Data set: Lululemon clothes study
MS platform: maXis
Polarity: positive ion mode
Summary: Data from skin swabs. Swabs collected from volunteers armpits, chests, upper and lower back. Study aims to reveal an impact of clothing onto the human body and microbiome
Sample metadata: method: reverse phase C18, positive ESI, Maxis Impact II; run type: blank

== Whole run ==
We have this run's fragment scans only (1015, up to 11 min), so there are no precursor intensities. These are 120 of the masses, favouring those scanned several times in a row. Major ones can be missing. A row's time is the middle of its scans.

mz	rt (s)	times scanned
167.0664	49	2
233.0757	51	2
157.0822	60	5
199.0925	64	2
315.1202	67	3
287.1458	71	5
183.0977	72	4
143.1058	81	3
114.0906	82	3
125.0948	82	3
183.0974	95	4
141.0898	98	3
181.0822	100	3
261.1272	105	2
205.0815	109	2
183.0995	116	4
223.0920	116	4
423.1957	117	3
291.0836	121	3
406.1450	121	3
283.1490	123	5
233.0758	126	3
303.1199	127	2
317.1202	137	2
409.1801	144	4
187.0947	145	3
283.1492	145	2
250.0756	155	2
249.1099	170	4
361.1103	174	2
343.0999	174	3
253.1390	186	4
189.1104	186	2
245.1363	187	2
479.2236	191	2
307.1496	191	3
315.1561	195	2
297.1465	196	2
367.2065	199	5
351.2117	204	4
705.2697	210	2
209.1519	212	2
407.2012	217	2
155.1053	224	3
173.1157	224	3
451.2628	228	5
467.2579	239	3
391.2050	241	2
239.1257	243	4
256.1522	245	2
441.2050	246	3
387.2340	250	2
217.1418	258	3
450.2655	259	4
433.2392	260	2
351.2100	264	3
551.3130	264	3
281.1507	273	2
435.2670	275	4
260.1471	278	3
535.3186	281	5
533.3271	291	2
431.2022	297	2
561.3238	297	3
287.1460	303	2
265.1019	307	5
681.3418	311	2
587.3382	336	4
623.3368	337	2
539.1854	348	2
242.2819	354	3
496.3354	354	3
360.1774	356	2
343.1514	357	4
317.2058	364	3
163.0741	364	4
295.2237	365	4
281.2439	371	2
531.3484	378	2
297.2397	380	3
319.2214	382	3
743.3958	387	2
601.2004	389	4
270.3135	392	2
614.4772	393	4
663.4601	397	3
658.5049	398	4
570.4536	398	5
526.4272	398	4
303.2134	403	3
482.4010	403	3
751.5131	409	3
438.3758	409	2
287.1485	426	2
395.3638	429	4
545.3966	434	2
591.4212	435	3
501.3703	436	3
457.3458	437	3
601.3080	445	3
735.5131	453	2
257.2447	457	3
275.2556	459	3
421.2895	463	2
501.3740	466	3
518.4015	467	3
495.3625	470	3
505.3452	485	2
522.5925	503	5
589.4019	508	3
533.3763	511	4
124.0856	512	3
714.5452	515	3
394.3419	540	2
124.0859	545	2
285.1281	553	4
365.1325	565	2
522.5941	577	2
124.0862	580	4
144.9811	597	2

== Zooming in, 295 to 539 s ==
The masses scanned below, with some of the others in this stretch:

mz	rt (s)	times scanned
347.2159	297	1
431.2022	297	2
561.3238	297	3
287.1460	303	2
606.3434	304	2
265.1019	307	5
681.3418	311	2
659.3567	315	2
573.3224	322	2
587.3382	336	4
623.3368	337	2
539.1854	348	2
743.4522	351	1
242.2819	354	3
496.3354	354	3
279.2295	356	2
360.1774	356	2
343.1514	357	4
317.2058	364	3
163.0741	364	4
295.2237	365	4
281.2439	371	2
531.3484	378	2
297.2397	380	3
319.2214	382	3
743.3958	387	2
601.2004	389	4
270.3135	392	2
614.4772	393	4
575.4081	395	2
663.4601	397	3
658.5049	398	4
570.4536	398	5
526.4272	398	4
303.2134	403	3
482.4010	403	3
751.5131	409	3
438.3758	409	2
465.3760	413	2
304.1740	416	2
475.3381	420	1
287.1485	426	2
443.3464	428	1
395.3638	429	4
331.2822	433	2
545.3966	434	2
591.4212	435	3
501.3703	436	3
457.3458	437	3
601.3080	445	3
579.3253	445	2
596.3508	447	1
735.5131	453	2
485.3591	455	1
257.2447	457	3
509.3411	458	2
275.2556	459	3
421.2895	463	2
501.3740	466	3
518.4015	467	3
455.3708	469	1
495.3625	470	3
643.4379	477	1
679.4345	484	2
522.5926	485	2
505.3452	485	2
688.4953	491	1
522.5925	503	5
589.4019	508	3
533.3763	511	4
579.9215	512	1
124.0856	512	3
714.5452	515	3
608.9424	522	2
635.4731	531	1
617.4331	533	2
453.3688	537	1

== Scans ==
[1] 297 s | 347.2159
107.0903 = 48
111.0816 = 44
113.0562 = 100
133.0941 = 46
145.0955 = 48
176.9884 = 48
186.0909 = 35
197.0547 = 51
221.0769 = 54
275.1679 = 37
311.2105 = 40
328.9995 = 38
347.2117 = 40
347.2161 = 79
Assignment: Small ions: 145.0955 C6H13N2O2+. Formula: undetermined. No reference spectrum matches.

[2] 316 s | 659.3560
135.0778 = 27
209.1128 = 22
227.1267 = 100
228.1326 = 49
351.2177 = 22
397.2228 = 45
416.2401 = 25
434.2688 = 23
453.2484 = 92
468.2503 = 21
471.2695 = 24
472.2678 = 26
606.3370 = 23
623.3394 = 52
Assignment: Ion formula probably C33H55O13+. This scan alone may not settle the call.
Peak assignments: 227.1267: C12H19O4+; 351.2177: C20H31O5+; 397.2228: C21H33O7+; 453.2484: C24H37O8+; 623.3394: C33H51O11+

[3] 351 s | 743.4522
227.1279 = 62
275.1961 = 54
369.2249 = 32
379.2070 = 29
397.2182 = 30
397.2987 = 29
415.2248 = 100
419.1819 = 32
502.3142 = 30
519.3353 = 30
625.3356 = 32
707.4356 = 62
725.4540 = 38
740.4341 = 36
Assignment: Mass differences fit 2 H2O to 707.4356. Formula: undetermined. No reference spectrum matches.

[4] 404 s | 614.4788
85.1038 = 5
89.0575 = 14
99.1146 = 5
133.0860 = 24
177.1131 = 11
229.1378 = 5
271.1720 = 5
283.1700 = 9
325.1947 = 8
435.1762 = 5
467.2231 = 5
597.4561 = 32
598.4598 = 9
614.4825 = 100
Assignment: Ion formula probably C31H68NO10+. This scan alone may not settle the call.

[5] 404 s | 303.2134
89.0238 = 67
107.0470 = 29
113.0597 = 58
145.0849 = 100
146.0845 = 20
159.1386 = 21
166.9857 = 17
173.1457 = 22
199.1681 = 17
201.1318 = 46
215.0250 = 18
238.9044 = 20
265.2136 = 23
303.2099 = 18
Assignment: Composition C16H31O5+; not identified further. This scan alone may not settle the call.

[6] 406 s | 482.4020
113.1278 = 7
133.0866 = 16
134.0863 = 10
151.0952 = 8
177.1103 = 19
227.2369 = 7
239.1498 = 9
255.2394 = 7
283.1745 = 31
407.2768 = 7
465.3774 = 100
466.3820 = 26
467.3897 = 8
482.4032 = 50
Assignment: Ion C25H56NO7+, likely [M+NH4]+ of C25H52O7; structure open. Class: Organooxygen compounds. This scan alone may not settle the call.
Ranked candidates for C25H52O7 [M+NH4]+: CCCCCCCCCCCCCOCCOCCOCCOCCOCCOCCO, p=0.27; CC(C)CCCCCCCCCCOCCOCCOCCOCCOCCOCCO, p=0.12; none of these, p=0.61
Peak assignments: 151.0952: C6H15O4+; 227.2369: C15H31O+; 239.1498: C10H23O6+; 283.1745: C12H27O7+; 465.3774: C25H53O7+; 482.4032: C25H56NO7+ (precursor)

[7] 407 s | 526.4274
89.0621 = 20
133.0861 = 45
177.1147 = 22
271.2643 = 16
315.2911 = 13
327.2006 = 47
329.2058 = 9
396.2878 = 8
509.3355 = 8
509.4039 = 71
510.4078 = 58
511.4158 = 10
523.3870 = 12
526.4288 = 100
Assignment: Ion formula probably C27H60NO8+. This scan alone may not settle the call.

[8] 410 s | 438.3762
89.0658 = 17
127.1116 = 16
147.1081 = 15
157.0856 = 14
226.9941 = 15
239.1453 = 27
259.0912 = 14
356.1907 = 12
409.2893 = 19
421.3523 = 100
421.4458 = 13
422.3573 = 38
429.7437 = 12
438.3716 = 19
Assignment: Composition C23H52NO6+; not identified further. This scan alone may not settle the call.

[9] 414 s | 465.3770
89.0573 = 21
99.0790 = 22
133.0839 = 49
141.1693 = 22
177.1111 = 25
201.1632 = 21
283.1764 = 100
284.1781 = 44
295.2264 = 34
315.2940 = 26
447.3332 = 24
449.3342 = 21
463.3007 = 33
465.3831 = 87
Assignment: Ion formula probably C25H53O7+. This scan alone may not settle the call. Some main peaks are unassigned, so the spectrum may be mixed.

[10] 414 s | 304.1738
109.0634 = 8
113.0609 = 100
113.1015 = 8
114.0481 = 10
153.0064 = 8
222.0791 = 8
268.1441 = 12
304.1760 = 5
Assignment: Tentatively C=C(C)C(=O)OCCOCCOCCOC(=O)C(=C)C (C14H22O6, [M+NH4]+).
Peak assignments: 109.0634: C7H9O+; 113.0609: C6H9O2+; 304.1760: C14H26NO6+ (precursor)

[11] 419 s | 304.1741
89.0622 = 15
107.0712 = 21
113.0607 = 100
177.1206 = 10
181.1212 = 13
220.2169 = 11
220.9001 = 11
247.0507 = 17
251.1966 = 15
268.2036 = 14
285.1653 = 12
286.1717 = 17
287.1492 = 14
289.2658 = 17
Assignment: Mass differences fit NH3 to 287.1492. Candidate ion formulas, none certain: C14H26NO6+, score 0.41. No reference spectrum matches.

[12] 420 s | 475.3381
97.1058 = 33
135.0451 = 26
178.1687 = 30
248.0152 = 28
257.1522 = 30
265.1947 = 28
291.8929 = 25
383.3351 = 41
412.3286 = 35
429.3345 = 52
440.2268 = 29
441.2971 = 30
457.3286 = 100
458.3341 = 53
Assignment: Mass differences fit H2O to 457.3286, CH2O2 to 429.3345. Formula: undetermined. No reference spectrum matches.

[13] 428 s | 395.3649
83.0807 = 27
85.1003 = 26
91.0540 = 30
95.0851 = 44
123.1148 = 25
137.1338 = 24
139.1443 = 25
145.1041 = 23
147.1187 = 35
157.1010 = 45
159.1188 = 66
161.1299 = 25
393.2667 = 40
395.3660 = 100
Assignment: Ion formula probably C29H47+. This scan alone may not settle the call. Some main peaks are unassigned, so the spectrum may be mixed.

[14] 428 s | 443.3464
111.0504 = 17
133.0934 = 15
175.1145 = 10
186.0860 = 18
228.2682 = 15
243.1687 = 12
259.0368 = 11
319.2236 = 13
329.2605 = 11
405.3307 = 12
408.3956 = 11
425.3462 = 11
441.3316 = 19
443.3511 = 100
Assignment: Ion formula probably C29H47O3+. This scan alone may not settle the call. Some main peaks are unassigned, so the spectrum may be mixed.

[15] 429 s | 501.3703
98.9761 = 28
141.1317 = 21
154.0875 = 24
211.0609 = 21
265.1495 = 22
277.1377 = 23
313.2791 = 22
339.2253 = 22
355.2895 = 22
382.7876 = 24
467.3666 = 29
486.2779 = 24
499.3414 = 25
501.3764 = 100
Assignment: Ion formula probably C26H54NaO7+. Another ion of the same compound would help confirm this. Some main peaks are unassigned, so the spectrum may be mixed.

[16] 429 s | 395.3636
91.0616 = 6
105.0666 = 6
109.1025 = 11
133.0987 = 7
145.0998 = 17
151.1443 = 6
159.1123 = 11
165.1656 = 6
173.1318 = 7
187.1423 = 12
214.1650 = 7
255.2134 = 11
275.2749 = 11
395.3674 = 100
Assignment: Ion formula probably C29H47+. This scan alone may not settle the call.

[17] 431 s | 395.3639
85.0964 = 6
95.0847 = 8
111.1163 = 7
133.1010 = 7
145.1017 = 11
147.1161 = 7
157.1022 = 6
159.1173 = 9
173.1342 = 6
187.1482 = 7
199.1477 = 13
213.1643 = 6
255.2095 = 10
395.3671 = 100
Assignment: Ion formula probably C29H47+. Class: Steroids and steroid derivatives. This scan alone may not settle the call.
Ranked candidates: Ikshusterol, CCC(CCC(C)C1CCC2C3C(O)C=C4CC(O)CCC4(C)C3CCC12C)C(C)C as [M+H-2H2O]+, p=0.15; Stigmast-4-ene-3,6-diol, CCC(CCC(C)C1CCC2C3CC(O)C4=CC(O)CCC4(C)C3CCC12C)C(C)C as [M+H-2H2O]+, p=0.04; CCC(CCC(C)C1CCC2C3C=CC4=CC=CCC4(C)C3CCC12C)C(C)C as [M+H]+, p=0.03; none of these, p=0.78
Peak assignments: 95.0847: C7H11+; 111.1163: C8H15+; 133.1010: C10H13+; 145.1017: C11H13+; 147.1161: C11H15+; 157.1022: C12H13+; 159.1173: C12H15+; 173.1342: C13H17+; 187.1482: C14H19+; 199.1477: C15H19+; 213.1643: C16H21+; 255.2095: C19H27+; 395.3671: C29H47+ (precursor)

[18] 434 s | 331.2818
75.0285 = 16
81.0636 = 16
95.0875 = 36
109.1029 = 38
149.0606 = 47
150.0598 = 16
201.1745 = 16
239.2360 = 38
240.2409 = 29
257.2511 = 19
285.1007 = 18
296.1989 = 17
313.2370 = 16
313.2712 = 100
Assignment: A weak lead: MG 16:0, C19H38O4, [M+H]+.

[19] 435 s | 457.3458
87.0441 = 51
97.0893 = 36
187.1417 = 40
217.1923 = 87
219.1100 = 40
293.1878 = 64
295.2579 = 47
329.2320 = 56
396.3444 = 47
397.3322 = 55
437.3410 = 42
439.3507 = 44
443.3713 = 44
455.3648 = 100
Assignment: Ion formula probably C24H50NaO6+. Another ion of the same compound would help confirm this.

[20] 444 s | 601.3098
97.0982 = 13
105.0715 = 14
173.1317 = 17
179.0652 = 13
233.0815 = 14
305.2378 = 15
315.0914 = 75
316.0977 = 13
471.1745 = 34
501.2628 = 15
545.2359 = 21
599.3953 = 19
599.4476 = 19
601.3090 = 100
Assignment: Candidate ion formulas, none certain: C30H46N2NaO9+, score 0.09. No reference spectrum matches.

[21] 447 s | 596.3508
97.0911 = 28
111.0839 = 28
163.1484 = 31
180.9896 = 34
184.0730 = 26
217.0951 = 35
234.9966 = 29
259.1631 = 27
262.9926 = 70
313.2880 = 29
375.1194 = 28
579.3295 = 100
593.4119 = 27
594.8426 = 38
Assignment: Mass differences fit NH3 to 579.3295. Formula: undetermined. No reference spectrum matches.

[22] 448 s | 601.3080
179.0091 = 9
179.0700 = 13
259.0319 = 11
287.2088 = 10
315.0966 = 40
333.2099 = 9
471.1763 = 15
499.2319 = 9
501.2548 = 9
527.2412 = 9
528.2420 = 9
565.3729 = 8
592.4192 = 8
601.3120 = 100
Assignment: Formula: undetermined. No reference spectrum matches.

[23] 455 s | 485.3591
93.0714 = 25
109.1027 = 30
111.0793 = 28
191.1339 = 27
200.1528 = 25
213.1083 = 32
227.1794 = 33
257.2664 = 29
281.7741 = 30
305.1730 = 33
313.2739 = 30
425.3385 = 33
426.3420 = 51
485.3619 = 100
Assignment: Ion formula probably C31H49O4+. This scan alone may not settle the call.

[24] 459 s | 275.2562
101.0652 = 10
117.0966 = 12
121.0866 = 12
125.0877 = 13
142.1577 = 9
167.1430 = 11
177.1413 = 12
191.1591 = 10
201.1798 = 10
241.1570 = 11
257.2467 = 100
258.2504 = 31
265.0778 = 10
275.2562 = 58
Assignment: Mass differences fit H2O to 257.2467. Formula: undetermined. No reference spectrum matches.

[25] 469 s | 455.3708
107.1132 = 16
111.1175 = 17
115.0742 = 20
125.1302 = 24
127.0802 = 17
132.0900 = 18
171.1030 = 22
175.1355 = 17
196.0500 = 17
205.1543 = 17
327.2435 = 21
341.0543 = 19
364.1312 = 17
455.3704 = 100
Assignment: Ion formula probably C27H51O5+. Another ion of the same compound would help confirm this. Some main peaks are unassigned, so the spectrum may be mixed.

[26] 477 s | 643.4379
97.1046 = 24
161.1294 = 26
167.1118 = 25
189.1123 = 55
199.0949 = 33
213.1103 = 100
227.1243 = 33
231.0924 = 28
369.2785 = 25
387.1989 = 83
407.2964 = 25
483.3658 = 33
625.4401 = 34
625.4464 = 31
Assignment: Formula: undetermined. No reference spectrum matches.

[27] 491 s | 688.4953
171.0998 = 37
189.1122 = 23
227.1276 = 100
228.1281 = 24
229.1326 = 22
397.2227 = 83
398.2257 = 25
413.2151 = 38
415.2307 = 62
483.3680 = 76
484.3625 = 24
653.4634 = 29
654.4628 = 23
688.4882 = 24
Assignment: Ion formula probably C37H70NO10+. This scan alone may not settle the call.
Peak assignments: 171.0998: C9H15O3+; 189.1122: C9H17O4+; 227.1276: C12H19O4+; 415.2307: C21H35O8+; 483.3680: C28H51O6+; 484.3625: C27H50NO6+; 653.4634: C37H65O9+; 654.4628: C36H64NO9+

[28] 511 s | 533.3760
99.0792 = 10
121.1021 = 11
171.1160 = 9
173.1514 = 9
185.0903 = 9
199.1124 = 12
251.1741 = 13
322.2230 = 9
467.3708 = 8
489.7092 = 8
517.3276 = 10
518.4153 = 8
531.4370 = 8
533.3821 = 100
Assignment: Small ions: 121.1021 C9H13+. Formula: undetermined. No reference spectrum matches.

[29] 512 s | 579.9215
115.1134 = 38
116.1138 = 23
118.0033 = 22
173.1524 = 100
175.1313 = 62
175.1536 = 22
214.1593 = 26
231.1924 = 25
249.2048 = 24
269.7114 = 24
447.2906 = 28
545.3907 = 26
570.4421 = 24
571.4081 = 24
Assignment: Small ions: 115.1134 C7H15O+. Formula: undetermined. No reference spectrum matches.

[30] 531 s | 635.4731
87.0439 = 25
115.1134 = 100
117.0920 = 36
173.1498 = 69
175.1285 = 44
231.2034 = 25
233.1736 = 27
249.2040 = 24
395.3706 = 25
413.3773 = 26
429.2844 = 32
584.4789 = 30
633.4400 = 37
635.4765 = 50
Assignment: Small ions: 115.1134 C7H15O+, 87.0439 C4H7O2+. Formula: undetermined. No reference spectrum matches.

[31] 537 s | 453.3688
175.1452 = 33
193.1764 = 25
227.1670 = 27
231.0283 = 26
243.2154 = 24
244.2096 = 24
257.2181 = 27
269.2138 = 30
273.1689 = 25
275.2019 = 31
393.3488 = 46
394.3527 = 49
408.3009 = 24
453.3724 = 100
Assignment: Ion formula probably C31H49O2+. This scan alone may not settle the call. Some main peaks are unassigned, so the spectrum may be mixed.

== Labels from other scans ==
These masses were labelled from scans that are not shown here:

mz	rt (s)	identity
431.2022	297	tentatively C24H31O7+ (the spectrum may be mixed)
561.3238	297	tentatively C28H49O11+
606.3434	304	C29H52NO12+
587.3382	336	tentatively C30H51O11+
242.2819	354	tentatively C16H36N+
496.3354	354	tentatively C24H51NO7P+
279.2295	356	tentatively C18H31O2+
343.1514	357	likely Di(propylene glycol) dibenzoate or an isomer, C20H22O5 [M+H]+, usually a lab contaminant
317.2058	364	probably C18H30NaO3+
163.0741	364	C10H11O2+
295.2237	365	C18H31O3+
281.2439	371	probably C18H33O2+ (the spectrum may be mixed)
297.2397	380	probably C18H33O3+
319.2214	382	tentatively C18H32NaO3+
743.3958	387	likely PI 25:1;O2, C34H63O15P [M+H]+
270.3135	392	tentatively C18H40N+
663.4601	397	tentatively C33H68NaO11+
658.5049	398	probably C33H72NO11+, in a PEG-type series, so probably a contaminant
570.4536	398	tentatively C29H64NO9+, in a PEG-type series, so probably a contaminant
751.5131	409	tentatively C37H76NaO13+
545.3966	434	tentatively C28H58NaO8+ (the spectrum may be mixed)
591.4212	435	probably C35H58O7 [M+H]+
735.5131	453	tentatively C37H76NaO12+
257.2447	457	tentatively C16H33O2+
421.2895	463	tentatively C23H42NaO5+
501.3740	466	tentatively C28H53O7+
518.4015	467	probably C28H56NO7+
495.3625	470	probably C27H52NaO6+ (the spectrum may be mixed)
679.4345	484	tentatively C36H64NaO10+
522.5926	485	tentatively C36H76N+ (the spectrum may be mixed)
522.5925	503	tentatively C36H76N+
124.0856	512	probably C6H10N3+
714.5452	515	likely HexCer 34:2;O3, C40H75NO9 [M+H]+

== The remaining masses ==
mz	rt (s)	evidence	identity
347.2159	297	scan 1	unlabelled
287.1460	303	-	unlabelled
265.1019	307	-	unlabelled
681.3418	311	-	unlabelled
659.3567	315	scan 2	tentatively C33H55O13+
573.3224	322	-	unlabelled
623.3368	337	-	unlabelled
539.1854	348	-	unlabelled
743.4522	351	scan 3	unlabelled
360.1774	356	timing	probably [M+NH4]+ of the molecule that gives 343.1514 (likely Di(propylene glycol) dibenzoate or an isomer), usually a lab contaminant
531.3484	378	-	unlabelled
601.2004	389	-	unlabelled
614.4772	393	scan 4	tentatively C31H68NO10+, in a PEG-type series, so probably a contaminant
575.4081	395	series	likely an ethoxylated polymer, in a series 44.026 Da apart in neutral mass
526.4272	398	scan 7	tentatively C27H60NO8+, in a PEG-type series, so probably a contaminant
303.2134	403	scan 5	probably C16H31O5+
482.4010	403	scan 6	probably C25H52O7 [M+NH4]+, in a PEG-type series, so probably a contaminant
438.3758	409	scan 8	probably C23H52NO6+, in a PEG-type series, so probably a contaminant
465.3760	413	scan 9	tentatively C25H53O7+ (the spectrum may be mixed), in a PEG-type series, so probably a contaminant
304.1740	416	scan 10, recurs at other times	tentatively C=C(C)C(=O)OCCOCCOCCOC(=O)C(=C)C, C14H22O6 [M+NH4]+, usually a lab contaminant (perhaps background, or a peak's tail)
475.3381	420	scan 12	unlabelled
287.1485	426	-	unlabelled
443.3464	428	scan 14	tentatively C29H47O3+ (the spectrum may be mixed)
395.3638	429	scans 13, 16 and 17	tentatively C29H47+ (the spectrum may be mixed)
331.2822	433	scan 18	tentatively MG 16:0, C19H38O4 [M+H]+
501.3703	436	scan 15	tentatively C26H54NaO7+ (the spectrum may be mixed)
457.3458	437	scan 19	tentatively C24H50NaO6+
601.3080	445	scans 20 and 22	unlabelled
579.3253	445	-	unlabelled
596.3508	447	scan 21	unlabelled
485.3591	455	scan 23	tentatively C31H49O4+
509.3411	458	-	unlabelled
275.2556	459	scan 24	unlabelled
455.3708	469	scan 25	tentatively C27H51O5+ (the spectrum may be mixed)
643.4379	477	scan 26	unlabelled
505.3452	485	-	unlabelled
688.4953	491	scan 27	tentatively C37H70NO10+
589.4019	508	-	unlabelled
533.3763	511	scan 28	unlabelled
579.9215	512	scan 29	unlabelled
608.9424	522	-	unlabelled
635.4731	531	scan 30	unlabelled
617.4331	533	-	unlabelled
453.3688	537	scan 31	tentatively C31H49O2+ (the spectrum may be mixed)

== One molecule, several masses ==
- At 357 s, 2 masses probably come from one molecule, likely Di(propylene glycol) dibenzoate or an isomer (C20H22O5), usually a lab contaminant: 343.1514 [M+H]+ and 360.1774 [M+NH4]+.